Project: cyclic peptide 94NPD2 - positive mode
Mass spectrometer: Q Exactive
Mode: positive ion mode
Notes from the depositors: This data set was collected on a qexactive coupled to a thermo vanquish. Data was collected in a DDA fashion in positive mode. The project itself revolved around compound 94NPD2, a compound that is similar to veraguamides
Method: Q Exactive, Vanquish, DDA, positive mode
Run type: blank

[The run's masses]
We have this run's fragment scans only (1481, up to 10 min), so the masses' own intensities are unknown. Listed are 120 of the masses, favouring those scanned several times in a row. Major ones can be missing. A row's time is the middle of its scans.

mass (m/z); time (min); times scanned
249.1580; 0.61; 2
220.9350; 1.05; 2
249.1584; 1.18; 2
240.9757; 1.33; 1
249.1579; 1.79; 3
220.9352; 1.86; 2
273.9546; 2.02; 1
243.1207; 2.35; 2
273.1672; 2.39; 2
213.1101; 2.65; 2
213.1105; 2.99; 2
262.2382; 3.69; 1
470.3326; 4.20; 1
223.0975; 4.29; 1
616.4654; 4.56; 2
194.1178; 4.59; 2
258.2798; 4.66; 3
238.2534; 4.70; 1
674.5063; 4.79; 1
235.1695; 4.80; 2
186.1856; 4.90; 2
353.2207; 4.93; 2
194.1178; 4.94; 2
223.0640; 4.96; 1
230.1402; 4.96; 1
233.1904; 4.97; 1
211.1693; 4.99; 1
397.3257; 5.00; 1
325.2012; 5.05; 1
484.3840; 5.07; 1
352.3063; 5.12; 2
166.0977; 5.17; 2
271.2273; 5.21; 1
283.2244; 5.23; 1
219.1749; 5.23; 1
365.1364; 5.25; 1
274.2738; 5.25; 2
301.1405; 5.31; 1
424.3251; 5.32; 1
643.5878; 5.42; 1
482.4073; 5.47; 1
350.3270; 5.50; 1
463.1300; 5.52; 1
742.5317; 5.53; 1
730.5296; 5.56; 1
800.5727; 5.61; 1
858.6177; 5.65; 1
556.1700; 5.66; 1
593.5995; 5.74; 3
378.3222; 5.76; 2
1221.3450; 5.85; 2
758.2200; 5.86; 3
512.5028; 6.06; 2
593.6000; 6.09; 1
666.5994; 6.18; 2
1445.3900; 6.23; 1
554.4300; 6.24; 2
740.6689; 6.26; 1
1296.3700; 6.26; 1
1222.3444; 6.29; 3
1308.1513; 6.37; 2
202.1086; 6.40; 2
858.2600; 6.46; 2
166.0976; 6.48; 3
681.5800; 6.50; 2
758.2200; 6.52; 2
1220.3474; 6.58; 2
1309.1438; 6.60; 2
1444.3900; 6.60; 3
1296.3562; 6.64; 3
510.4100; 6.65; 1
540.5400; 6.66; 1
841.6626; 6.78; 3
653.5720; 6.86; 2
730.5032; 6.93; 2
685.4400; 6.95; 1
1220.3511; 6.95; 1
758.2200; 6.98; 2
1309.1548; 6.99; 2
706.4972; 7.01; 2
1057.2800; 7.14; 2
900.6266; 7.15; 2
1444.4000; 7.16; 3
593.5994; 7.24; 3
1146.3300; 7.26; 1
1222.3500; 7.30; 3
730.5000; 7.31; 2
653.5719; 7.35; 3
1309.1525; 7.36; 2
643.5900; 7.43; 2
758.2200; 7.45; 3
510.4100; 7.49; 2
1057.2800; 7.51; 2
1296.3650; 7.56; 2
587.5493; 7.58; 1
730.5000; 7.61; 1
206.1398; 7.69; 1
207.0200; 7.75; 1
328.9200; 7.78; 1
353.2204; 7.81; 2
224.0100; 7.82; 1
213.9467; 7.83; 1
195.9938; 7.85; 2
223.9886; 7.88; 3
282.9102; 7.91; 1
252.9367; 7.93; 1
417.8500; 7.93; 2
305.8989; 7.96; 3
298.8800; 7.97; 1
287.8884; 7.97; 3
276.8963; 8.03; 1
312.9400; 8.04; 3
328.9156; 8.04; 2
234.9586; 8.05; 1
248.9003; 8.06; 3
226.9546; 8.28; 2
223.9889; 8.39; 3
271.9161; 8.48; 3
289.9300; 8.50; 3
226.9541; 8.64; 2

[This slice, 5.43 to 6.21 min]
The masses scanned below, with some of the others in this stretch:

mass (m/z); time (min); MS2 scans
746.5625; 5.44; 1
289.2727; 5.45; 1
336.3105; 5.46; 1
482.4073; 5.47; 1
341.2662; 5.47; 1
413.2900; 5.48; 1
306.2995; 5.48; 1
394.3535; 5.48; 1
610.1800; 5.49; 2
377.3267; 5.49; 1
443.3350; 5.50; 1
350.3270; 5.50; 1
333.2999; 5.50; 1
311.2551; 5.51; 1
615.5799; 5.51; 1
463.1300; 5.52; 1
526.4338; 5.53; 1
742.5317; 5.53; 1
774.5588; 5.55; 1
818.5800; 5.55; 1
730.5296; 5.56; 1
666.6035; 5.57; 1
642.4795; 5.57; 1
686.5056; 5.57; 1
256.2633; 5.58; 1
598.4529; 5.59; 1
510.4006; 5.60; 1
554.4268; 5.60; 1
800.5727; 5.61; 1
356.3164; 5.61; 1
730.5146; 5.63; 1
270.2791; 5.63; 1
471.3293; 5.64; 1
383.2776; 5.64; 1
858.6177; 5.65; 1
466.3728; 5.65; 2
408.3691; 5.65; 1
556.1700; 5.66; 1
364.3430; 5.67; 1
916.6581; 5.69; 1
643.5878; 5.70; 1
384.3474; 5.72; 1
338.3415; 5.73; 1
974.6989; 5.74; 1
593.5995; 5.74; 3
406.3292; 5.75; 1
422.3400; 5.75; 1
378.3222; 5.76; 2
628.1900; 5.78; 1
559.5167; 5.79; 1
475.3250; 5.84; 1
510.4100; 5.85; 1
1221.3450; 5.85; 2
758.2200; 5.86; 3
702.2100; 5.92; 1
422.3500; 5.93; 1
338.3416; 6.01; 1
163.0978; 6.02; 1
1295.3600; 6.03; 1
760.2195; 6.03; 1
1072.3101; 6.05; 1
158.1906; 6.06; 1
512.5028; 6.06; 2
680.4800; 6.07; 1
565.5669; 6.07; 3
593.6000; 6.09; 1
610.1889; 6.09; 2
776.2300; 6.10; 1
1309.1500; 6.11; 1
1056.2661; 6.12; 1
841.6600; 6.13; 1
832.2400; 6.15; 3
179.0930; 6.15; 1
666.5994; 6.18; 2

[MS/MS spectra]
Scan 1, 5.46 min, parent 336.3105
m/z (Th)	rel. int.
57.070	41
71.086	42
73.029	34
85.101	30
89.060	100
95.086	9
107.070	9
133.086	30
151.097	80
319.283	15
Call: [M+NH4]+ of C18H38O4; probably Triethylene Glycol Monododecyl Ether, CCCCCCCCCCCCOCCOCCOCCO or a near isomer. Class: Organooxygen compounds.
Assigned peaks: 57.070: C4H9+; 71.086: C5H11+; 73.029: C3H5O2+; 85.101: C6H13+; 95.086: C7H11+; 107.070: C4H11O3+; 151.097: C6H15O4+ (loss of C12H27N); 319.283: C18H39O4+ (loss of NH3)

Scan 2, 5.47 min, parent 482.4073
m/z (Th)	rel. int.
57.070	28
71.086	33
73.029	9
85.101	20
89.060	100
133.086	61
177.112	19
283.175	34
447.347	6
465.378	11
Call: Ion C25H56NO7+, likely [M+NH4]+ of C25H52O7; structure open. Class: Organooxygen compounds.
Assigned peaks: 57.070: C4H9+; 71.086: C5H11+; 73.029: C3H5O2+; 85.101: C6H13+; 283.175: C12H27O7+ (loss of C13H29N); 465.378: C25H53O7+ (loss of NH3)
Chance of each structure for C25H52O7 [M+NH4]+: CCCCCCCCCCCCCOCCOCCOCCOCCOCCOCCO: 0.28; CCCCCCCCCCCC(C)OCCOCCOCCOCCOCCOCCO (in silico): 0.06; other: 0.66

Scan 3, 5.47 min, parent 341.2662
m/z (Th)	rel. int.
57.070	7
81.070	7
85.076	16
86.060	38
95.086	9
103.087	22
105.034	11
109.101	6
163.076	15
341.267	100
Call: Appears at about the same time as scan 1, and the two masses fit one molecule, C18H38O4, as [M+NH4]+ there and [M+Na]+ here. That would make the ion C18H38NaO4+.

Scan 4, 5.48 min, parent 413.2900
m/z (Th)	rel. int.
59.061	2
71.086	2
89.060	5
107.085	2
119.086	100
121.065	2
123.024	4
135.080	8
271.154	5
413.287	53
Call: Formula candidates: C23H41O6+ 0.43.

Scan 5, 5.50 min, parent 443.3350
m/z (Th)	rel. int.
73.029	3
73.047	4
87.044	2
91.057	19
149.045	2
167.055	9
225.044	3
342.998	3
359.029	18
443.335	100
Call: Likely siloxane background ion.

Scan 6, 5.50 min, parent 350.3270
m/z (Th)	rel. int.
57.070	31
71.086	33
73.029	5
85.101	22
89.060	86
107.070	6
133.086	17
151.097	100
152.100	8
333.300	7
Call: [M+NH4]+ of C19H40O4; a weak lead is 2-[2-(2-tridecoxyethoxy)ethoxy]ethanol, CCCCCCCCCCCCCOCCOCCOCCO or something close to it. Class: Organooxygen compounds.
Assigned peaks: 57.070: C4H9+; 71.086: C5H11+; 73.029: C3H5O2+; 85.101: C6H13+; 107.070: C4H11O3+; 151.097: C6H15O4+ (loss of C13H29N); 333.300: C19H41O4+ (loss of NH3)

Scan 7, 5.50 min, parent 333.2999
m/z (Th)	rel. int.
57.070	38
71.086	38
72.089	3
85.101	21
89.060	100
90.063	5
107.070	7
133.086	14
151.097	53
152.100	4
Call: Comes out with scan 6, and the two masses fit one molecule, C19H40O4, as [M+NH4]+ there and [M+H]+ here. [M+H]+ of C19H40O4; a weak lead is 2-[2-(2-tridecoxyethoxy)ethoxy]ethanol, CCCCCCCCCCCCCOCCOCCOCCO or something close to it. Class: Organooxygen compounds.
Assigned peaks: 57.070: C4H9+; 71.086: C5H11+; 85.101: C6H13+; 107.070: C4H11O3+; 151.097: C6H15O4+ (loss of C13H26)

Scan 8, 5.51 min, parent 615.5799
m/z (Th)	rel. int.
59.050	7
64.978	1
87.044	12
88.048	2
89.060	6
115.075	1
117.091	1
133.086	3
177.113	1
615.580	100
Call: [M+Na]+ of C38H76N2O2; probably CCCCCCCCCCCCCCCCCC(=O)NCCNC(=O)CCCCCCCCCCCCCCCCC or a near isomer. Class: Fatty Acyls. Another ion of the same compound would help confirm this.
Assigned peaks: 59.050: C3H7O+; 87.044: C4H7O2+; 115.075: C6H11O2+; 117.091: C6H13O2+; 615.580: C38H76N2NaO2+ (precursor)

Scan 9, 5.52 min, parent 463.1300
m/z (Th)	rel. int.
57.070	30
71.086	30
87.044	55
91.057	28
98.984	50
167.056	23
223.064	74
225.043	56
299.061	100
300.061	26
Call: Likely siloxane background ion.

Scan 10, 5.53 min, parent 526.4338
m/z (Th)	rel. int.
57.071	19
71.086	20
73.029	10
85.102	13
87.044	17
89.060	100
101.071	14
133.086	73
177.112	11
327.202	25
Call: [M+NH4]+ of C27H56O8; a weak lead is CCCCCCCCCCCCCOCCOCCOCCOCCOCCOCCOCCO or something close to it. Class: Organooxygen compounds.
Assigned peaks: 57.071: C4H9+; 71.086: C5H11+; 73.029: C3H5O2+; 85.102: C6H13+; 87.044: C4H7O2+; 327.202: C14H31O8+ (loss of C13H29N)

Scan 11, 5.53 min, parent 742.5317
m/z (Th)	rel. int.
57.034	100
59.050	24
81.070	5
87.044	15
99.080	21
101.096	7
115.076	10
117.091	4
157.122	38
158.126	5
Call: By mass alone: 87.044 C4H7O2+, 59.050 C3H7O+, 57.034 C3H5O+.

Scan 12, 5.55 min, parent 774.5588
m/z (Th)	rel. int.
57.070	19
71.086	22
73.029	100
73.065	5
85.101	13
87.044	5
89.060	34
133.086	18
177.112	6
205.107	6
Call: Ion formula probably C38H80NO14+.
Assigned peaks: 57.070: C4H9+; 71.086: C5H11+; 73.029: C3H5O2+; 73.065: C4H9O+; 85.101: C6H13+; 87.044: C4H7O2+; 89.060: C4H9O2+; 133.086: C6H13O3+; 177.112: C8H17O4+; 205.107: C9H17O5+
Chance of each structure for C38H76O14 [M+NH4]+: CCCCCCCCCCCCCOCCOCCOCCOCCOCCOCCOCCOCCOCCOCCOCCOCCOC=O (in silico): 0.08; CCCCCCCCCCCCCOCCOCCOCCOCCOCCOCCOCCOCCOCCOCCOCCOCCC(=O)O: 0.04; other: 0.88

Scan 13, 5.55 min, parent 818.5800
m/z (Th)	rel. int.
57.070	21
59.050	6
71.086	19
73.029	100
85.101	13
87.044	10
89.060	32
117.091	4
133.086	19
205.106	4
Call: Ion formula probably C40H84NO15+.
Assigned peaks: 57.070: C4H9+; 59.050: C3H7O+; 71.086: C5H11+; 73.029: C3H5O2+; 85.101: C6H13+; 87.044: C4H7O2+; 89.060: C4H9O2+; 133.086: C6H13O3+
Chance of each structure for C40H80O15 [M+NH4]+: CCCCCCCCCCCCOCCOCCOCCOCCOCCOCCOCCOCCOCCOCCOCCOCCOCCC(=O)OC: 0.06; CCCCCCCCCCCCCOCCOCCOCCOCCOCCOCCOCCOCCOCCOCCOCCOCCOCCC(=O)O: 0.04; other: 0.90

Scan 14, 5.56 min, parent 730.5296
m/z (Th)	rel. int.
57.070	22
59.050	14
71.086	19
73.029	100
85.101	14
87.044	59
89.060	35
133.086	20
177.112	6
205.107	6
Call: By mass alone: 89.060 C4H9O2+, 87.044 C4H7O2+, 85.101 C6H13+, 73.029 C3H5O2+, 71.086 C5H11+, 59.050 C3H7O+, 57.070 C4H9+. Often a marker: 89.060 (polyethylene glycol unit); isomers are possible.

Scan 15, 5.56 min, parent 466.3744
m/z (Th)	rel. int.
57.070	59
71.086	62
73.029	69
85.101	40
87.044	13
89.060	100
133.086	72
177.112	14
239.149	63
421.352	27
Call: Ion formula probably C24H52NO7+. This spectrum alone may not be enough to confirm it.
Assigned peaks: 57.070: C4H9+; 71.086: C5H11+; 73.029: C3H5O2+; 85.101: C6H13+; 87.044: C4H7O2+; 239.149: C10H23O6+; 421.352: C23H49O6+ (loss of CH3NO)

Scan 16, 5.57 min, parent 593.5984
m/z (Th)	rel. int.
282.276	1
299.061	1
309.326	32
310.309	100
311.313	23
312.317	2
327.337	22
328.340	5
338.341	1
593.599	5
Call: [M+H]+ of C38H76N2O2; a weak lead is CCCCCCCCCCCCCCCCCC(=O)NCCNC(=O)CCCCCCCCCCCCCCCCC or something close to it. Class: Fatty Acyls.
Assigned peaks: 309.326: C20H41N2+; 310.309: C20H40NO+; 327.337: C20H43N2O+; 593.599: C38H77N2O2+ (precursor)
Chance of each structure for C38H76N2O2 [M+H]+: CCCCCCCCCCCCCCCCCC(=O)NCCNC(=O)CCCCCCCCCCCCCCCCC: 0.44; other: 0.56

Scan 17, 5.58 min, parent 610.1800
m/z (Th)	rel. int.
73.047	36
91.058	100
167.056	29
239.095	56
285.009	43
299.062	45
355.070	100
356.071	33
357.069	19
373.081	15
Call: Likely siloxane background ion.

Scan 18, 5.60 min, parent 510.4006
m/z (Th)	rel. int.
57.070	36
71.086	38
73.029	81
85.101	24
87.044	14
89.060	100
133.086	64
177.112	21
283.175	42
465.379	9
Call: Ion C26H56NO8+, likely [M+NH4]+ of C26H52O8; structure open.
Assigned peaks: 57.070: C4H9+; 71.086: C5H11+; 73.029: C3H5O2+; 85.101: C6H13+; 87.044: C4H7O2+; 89.060: C4H9O2+; 133.086: C6H13O3+; 177.112: C8H17O4+; 283.175: C12H27O7+; 465.379: C25H53O7+ (loss of CH3NO)

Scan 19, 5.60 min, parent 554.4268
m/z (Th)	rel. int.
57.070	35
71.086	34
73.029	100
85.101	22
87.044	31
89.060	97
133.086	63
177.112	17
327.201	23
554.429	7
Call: Ion C28H60NO9+, likely [M+NH4]+ of C28H56O9; structure open. A better scan would help confirm this.
Assigned peaks: 57.070: C4H9+; 71.086: C5H11+; 73.029: C3H5O2+; 85.101: C6H13+; 87.044: C4H7O2+; 89.060: C4H9O2+; 133.086: C6H13O3+; 177.112: C8H17O4+; 327.201: C14H31O8+; 554.429: C28H60NO9+ (precursor)
Chance of each structure for C28H56O9 [M+NH4]+: CCCCCCCCCCCCCC(=O)OCCOCCOCCOCCOCCOCCOCCO: 0.05; CCCCCCCCCCCCOCCOCCOCCOCCOCCOCCOCCC(=O)OC: 0.05; other: 0.90

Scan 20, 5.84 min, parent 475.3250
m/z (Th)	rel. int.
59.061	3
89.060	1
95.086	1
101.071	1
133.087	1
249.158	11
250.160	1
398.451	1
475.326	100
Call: Composition C24H44N4NaO4+; not identified further. Class: Lactams. Another ion of the same compound would help confirm this.
Assigned peaks: 59.061: C2H7N2+; 95.086: C7H11+; 101.071: C4H9N2O+; 475.326: C24H44N4NaO4+ (precursor)

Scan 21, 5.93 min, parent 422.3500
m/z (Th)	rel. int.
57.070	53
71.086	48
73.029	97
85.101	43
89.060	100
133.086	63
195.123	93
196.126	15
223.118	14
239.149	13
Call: Ion C22H48NO6+, likely [M+NH4]+ of C22H44O6; structure open.
Assigned peaks: 57.070: C4H9+; 71.086: C5H11+; 73.029: C3H5O2+; 85.101: C6H13+; 195.123: C8H19O5+; 223.118: C9H19O6+ (loss of C13H29N); 239.149: C10H23O6+ (loss of C12H25N)
Chance of each structure for C22H44O6 [M+NH4]+: CCCCCCCCCCCCCOCCOCCOCCOCCOC=O (in silico): 0.20; other: 0.80

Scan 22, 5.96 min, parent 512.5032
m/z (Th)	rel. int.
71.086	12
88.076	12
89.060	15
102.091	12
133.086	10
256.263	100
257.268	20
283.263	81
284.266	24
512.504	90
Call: Composition C32H66NO3+; not identified further.
Assigned peaks: 71.086: C5H11+; 88.076: C4H10NO+; 102.091: C5H12NO+; 256.263: C16H34NO+; 283.263: C18H35O2+; 512.504: C32H66NO3+ (precursor)

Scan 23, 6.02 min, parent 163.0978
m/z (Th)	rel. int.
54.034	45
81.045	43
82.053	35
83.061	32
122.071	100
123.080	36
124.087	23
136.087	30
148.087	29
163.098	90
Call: Composition C8H11N4+; not identified further.
Assigned peaks: 54.034: C3H4N+ (loss of C5H7N3); 81.045: C4H5N2+ (loss of C4H6N2); 83.061: C4H7N2+ (loss of C4H4N2); 122.071: C6H8N3+ (loss of C2H3N); 124.087: C6H10N3+ (loss of C2HN); 136.087: C7H10N3+ (loss of HCN); 163.098: C8H11N4+ (precursor)

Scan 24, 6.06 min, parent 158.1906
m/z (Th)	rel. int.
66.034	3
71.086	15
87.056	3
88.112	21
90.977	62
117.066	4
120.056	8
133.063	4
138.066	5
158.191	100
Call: Ion C10H24N+, likely [M+H]+ of C10H23N; structure open.

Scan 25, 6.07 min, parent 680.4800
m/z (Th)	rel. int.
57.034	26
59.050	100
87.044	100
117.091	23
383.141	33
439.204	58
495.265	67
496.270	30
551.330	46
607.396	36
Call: Ion formula probably C42H67NO4P+.
Assigned peaks: 57.034: C3H5O+; 59.050: C3H7O+; 383.141: C22H24O4P+; 439.204: C26H32O4P+; 495.265: C30H40O4P+ (loss of C12H27N); 551.330: C34H48O4P+ (loss of C8H19N); 607.396: C38H56O4P+ (loss of C4H11N)
Chance of each structure for C42H63O4P [M+NH4]+: Tris(2,4-di-tert-butylphenyl)phosphate, CC(C)(C)c1ccc(OP(=O)(Oc2ccc(C(C)(C)C)cc2C(C)(C)C)Oc2ccc(C(C)(C)C)cc2C(C)(C)C)c(C(C)(C)C)c1: 0.24; tris(3,5-ditert-butylphenyl) phosphate, CC(C)(C)c1cc(OP(=O)(Oc2cc(C(C)(C)C)cc(C(C)(C)C)c2)Oc2cc(C(C)(C)C)cc(C(C)(C)C)c2)cc(C(C)(C)C)c1: 0.07; tris(2,5-ditert-butylphenyl) phosphate, CC(C)(C)c1ccc(C(C)(C)C)c(OP(=O)(Oc2cc(C(C)(C)C)ccc2C(C)(C)C)Oc2cc(C(C)(C)C)ccc2C(C)(C)C)c1: 0.04; other: 0.65

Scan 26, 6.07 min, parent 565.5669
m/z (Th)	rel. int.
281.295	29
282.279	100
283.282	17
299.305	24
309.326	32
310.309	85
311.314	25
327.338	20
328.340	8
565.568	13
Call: [M+H]+ of C36H72N2O2; probably N-[2-(hexadecanoylamino)ethyl]octadecanamide, CCCCCCCCCCCCCCCCCC(=O)NCCNC(=O)CCCCCCCCCCCCCCC or a near isomer. Class: Fatty Acyls.
Assigned peaks: 281.295: C18H37N2+; 282.279: C18H36NO+; 299.305: C18H39N2O+; 309.326: C20H41N2+; 310.309: C20H40NO+; 327.338: C20H43N2O+; 565.568: C36H73N2O2+ (precursor)

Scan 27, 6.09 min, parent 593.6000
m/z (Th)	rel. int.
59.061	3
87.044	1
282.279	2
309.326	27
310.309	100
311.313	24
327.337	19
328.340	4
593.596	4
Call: [M+H]+ of C38H76N2O2; a weak lead is CCCCCCCCCCCCCCCCCC(=O)NCCNC(=O)CCCCCCCCCCCCCCCCC or something close to it. Class: Fatty Acyls.
Assigned peaks: 309.326: C20H41N2+; 310.309: C20H40NO+; 327.337: C20H43N2O+; 593.596: C38H77N2O2+ (precursor)
Chance of each structure for C38H76N2O2 [M+H]+: CCCCCCCCCCCCCCCCCC(=O)NCCNC(=O)CCCCCCCCCCCCCCCCC: 0.44; other: 0.56

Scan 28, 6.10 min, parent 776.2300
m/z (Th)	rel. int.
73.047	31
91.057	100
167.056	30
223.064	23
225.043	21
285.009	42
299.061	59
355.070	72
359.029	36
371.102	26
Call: Likely siloxane background ion.

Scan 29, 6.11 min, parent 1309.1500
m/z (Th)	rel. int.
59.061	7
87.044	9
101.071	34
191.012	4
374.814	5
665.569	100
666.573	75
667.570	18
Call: By mass alone: 101.071 C4H9N2O+, 87.044 C4H7O2+, 59.061 C2H7N2+.

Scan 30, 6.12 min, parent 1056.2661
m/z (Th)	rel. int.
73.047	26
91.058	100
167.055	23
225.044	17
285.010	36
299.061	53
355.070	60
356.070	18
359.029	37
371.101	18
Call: Likely siloxane background ion.

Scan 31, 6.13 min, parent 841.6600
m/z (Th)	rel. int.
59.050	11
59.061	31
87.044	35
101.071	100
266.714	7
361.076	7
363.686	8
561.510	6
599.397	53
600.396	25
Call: By mass alone: 101.071 C4H9N2O+, 87.044 C4H7O2+, 59.061 C2H7N2+, 59.050 C3H7O+.

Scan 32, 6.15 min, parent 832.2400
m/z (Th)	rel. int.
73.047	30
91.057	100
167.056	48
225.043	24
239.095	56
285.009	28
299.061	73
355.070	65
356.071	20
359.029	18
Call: Likely siloxane background ion.

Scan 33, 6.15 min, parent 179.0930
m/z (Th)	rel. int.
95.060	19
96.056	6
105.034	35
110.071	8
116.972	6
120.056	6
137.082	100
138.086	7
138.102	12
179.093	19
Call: Ion C8H11N4O+, likely [M+H]+ of C8H10N4O; structure open.
Assigned peaks: 95.060: C5H7N2+ (loss of C3H4N2O); 96.056: C4H6N3+ (loss of C4H5NO); 110.071: C5H8N3+ (loss of C3H3NO); 120.056: C6H6N3+ (loss of C2H5NO); 137.082: C6H9N4+ (loss of C2H2O); 179.093: C8H11N4O+ (precursor)

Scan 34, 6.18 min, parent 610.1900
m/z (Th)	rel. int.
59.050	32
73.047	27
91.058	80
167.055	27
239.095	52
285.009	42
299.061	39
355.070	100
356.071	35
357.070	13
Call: Likely siloxane background ion.

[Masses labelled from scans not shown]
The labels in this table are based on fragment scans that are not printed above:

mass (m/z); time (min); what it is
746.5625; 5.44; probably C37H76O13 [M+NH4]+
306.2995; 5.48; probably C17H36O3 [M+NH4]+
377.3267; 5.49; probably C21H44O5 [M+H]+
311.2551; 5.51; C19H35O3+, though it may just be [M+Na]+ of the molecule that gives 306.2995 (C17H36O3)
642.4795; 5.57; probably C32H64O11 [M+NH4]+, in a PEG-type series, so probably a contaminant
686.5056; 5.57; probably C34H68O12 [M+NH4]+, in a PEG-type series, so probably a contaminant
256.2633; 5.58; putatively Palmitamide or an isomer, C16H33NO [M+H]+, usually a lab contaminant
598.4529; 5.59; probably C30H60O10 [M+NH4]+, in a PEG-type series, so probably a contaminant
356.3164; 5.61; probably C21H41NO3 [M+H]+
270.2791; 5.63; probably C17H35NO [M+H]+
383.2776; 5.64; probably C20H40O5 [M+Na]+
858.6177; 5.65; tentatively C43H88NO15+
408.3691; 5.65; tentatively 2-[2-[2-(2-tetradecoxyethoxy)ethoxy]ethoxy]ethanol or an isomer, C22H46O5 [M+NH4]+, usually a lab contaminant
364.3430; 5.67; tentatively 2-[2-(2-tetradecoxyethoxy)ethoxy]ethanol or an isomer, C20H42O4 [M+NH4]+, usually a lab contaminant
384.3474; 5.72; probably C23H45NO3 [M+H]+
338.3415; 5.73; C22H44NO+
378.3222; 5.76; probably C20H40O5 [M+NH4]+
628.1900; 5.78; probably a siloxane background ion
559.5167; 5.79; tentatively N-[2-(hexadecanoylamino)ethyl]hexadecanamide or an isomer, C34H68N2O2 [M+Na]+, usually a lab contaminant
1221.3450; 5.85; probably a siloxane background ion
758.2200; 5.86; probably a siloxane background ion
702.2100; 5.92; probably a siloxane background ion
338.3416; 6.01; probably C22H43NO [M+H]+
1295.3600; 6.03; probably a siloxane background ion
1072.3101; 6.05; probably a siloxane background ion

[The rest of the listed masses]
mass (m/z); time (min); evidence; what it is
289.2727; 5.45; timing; probably [M+H]+ of the molecule that gives 306.2995 (C17H36O3)
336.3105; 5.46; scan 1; likely Triethylene Glycol Monododecyl Ether or an isomer, C18H38O4 [M+NH4]+, usually a lab contaminant
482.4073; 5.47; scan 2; probably C25H52O7 [M+NH4]+
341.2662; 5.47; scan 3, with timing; probably [M+Na]+ of the molecule that gives 336.3105 (likely Triethylene Glycol Monododecyl Ether or an isomer), usually a lab contaminant
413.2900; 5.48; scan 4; unassigned
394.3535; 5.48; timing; probably [M+NH4]+ of the molecule that gives 377.3267 (C21H44O5)
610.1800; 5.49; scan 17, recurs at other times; probably a siloxane background ion (perhaps background, or a peak's tail)
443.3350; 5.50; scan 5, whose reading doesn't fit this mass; unassigned
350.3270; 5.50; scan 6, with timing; probably [M+NH4]+ of the molecule that gives 333.2999 (tentatively 2-[2-(2-tridecoxyethoxy)ethoxy]ethanol or an isomer), usually a lab contaminant
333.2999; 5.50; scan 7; tentatively 2-[2-(2-tridecoxyethoxy)ethoxy]ethanol or an isomer, C19H40O4 [M+H]+, usually a lab contaminant
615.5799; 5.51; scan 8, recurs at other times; likely CCCCCCCCCCCCCCCCCC(=O)NCCNC(=O)CCCCCCCCCCCCCCCCC or an isomer, C38H76N2O2 [M+Na]+, usually a lab contaminant (perhaps background, or a peak's tail)
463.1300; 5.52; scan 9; probably a siloxane background ion
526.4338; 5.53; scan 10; tentatively CCCCCCCCCCCCCOCCOCCOCCOCCOCCOCCOCCO or an isomer, C27H56O8 [M+NH4]+, usually a lab contaminant
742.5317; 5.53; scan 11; unassigned
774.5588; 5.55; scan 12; tentatively C38H80NO14+, in a PEG-type series, so probably a contaminant
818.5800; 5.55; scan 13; tentatively C40H84NO15+, in a PEG-type series, so probably a contaminant
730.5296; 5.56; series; likely a PEG-type polymer or detergent, one of a series 44.026 Da apart in neutral mass
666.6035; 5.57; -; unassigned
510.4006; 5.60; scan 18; probably C26H52O8 [M+NH4]+, in a PEG-type series, so probably a contaminant
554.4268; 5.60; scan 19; probably C28H56O9 [M+NH4]+, in a PEG-type series, so probably a contaminant
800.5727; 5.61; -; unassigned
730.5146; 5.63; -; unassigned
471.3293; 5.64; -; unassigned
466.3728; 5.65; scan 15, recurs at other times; tentatively C24H52NO7+ (perhaps background, or a peak's tail)
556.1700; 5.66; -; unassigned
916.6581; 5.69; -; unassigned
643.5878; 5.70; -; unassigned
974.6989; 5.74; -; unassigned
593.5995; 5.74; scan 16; tentatively CCCCCCCCCCCCCCCCCC(=O)NCCNC(=O)CCCCCCCCCCCCCCCCC or an isomer, C38H76N2O2 [M+H]+, usually a lab contaminant
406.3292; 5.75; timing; probably [M+Na]+ of the molecule that gives 384.3474 (C23H45NO3)
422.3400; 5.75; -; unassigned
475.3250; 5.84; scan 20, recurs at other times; probably C24H44N4NaO4+ (perhaps background, or a peak's tail)
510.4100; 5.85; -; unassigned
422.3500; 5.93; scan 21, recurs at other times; probably C22H44O6 [M+NH4]+ (perhaps background, or a peak's tail)
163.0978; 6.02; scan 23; C8H11N4+
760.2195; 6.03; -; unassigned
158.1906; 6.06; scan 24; probably C10H23N [M+H]+
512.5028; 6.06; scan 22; C32H66NO3+
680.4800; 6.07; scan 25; tentatively C42H67NO4P+
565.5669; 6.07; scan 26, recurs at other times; likely N-[2-(hexadecanoylamino)ethyl]octadecanamide or an isomer, C36H72N2O2 [M+H]+, usually a lab contaminant (perhaps background, or a peak's tail)
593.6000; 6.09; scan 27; tentatively CCCCCCCCCCCCCCCCCC(=O)NCCNC(=O)CCCCCCCCCCCCCCCCC or an isomer, C38H76N2O2 [M+H]+, usually a lab contaminant
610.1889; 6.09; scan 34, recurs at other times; probably a siloxane background ion (perhaps background, or a peak's tail)
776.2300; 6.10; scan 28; probably a siloxane background ion
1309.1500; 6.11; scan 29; unassigned
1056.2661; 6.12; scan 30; probably a siloxane background ion
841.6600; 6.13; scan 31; unassigned
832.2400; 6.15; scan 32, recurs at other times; probably a siloxane background ion (perhaps background, or a peak's tail)
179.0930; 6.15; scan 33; probably C8H10N4O [M+H]+
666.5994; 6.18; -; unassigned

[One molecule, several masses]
- At 5.46 min, 2 masses probably come from one molecule, likely Triethylene Glycol Monododecyl Ether or an isomer (C18H38O4), usually a lab contaminant: 336.3105 [M+NH4]+ and 341.2662 [M+Na]+.
- At 5.48 min, 2 masses probably come from one molecule, C17H36O3: 306.2995 [M+NH4]+ and 289.2727 [M+H]+.
- At 5.49 min, 2 masses probably come from one molecule, C21H44O5: 377.3267 [M+H]+ and 394.3535 [M+NH4]+.
- At 5.50 min, 2 masses probably come from one molecule, tentatively 2-[2-(2-tridecoxyethoxy)ethoxy]ethanol or an isomer (C19H40O4), usually a lab contaminant: 333.2999 [M+H]+ and 350.3270 [M+NH4]+.
- At 5.72 min, 2 masses probably come from one molecule, C23H45NO3: 384.3474 [M+H]+ and 406.3292 [M+Na]+.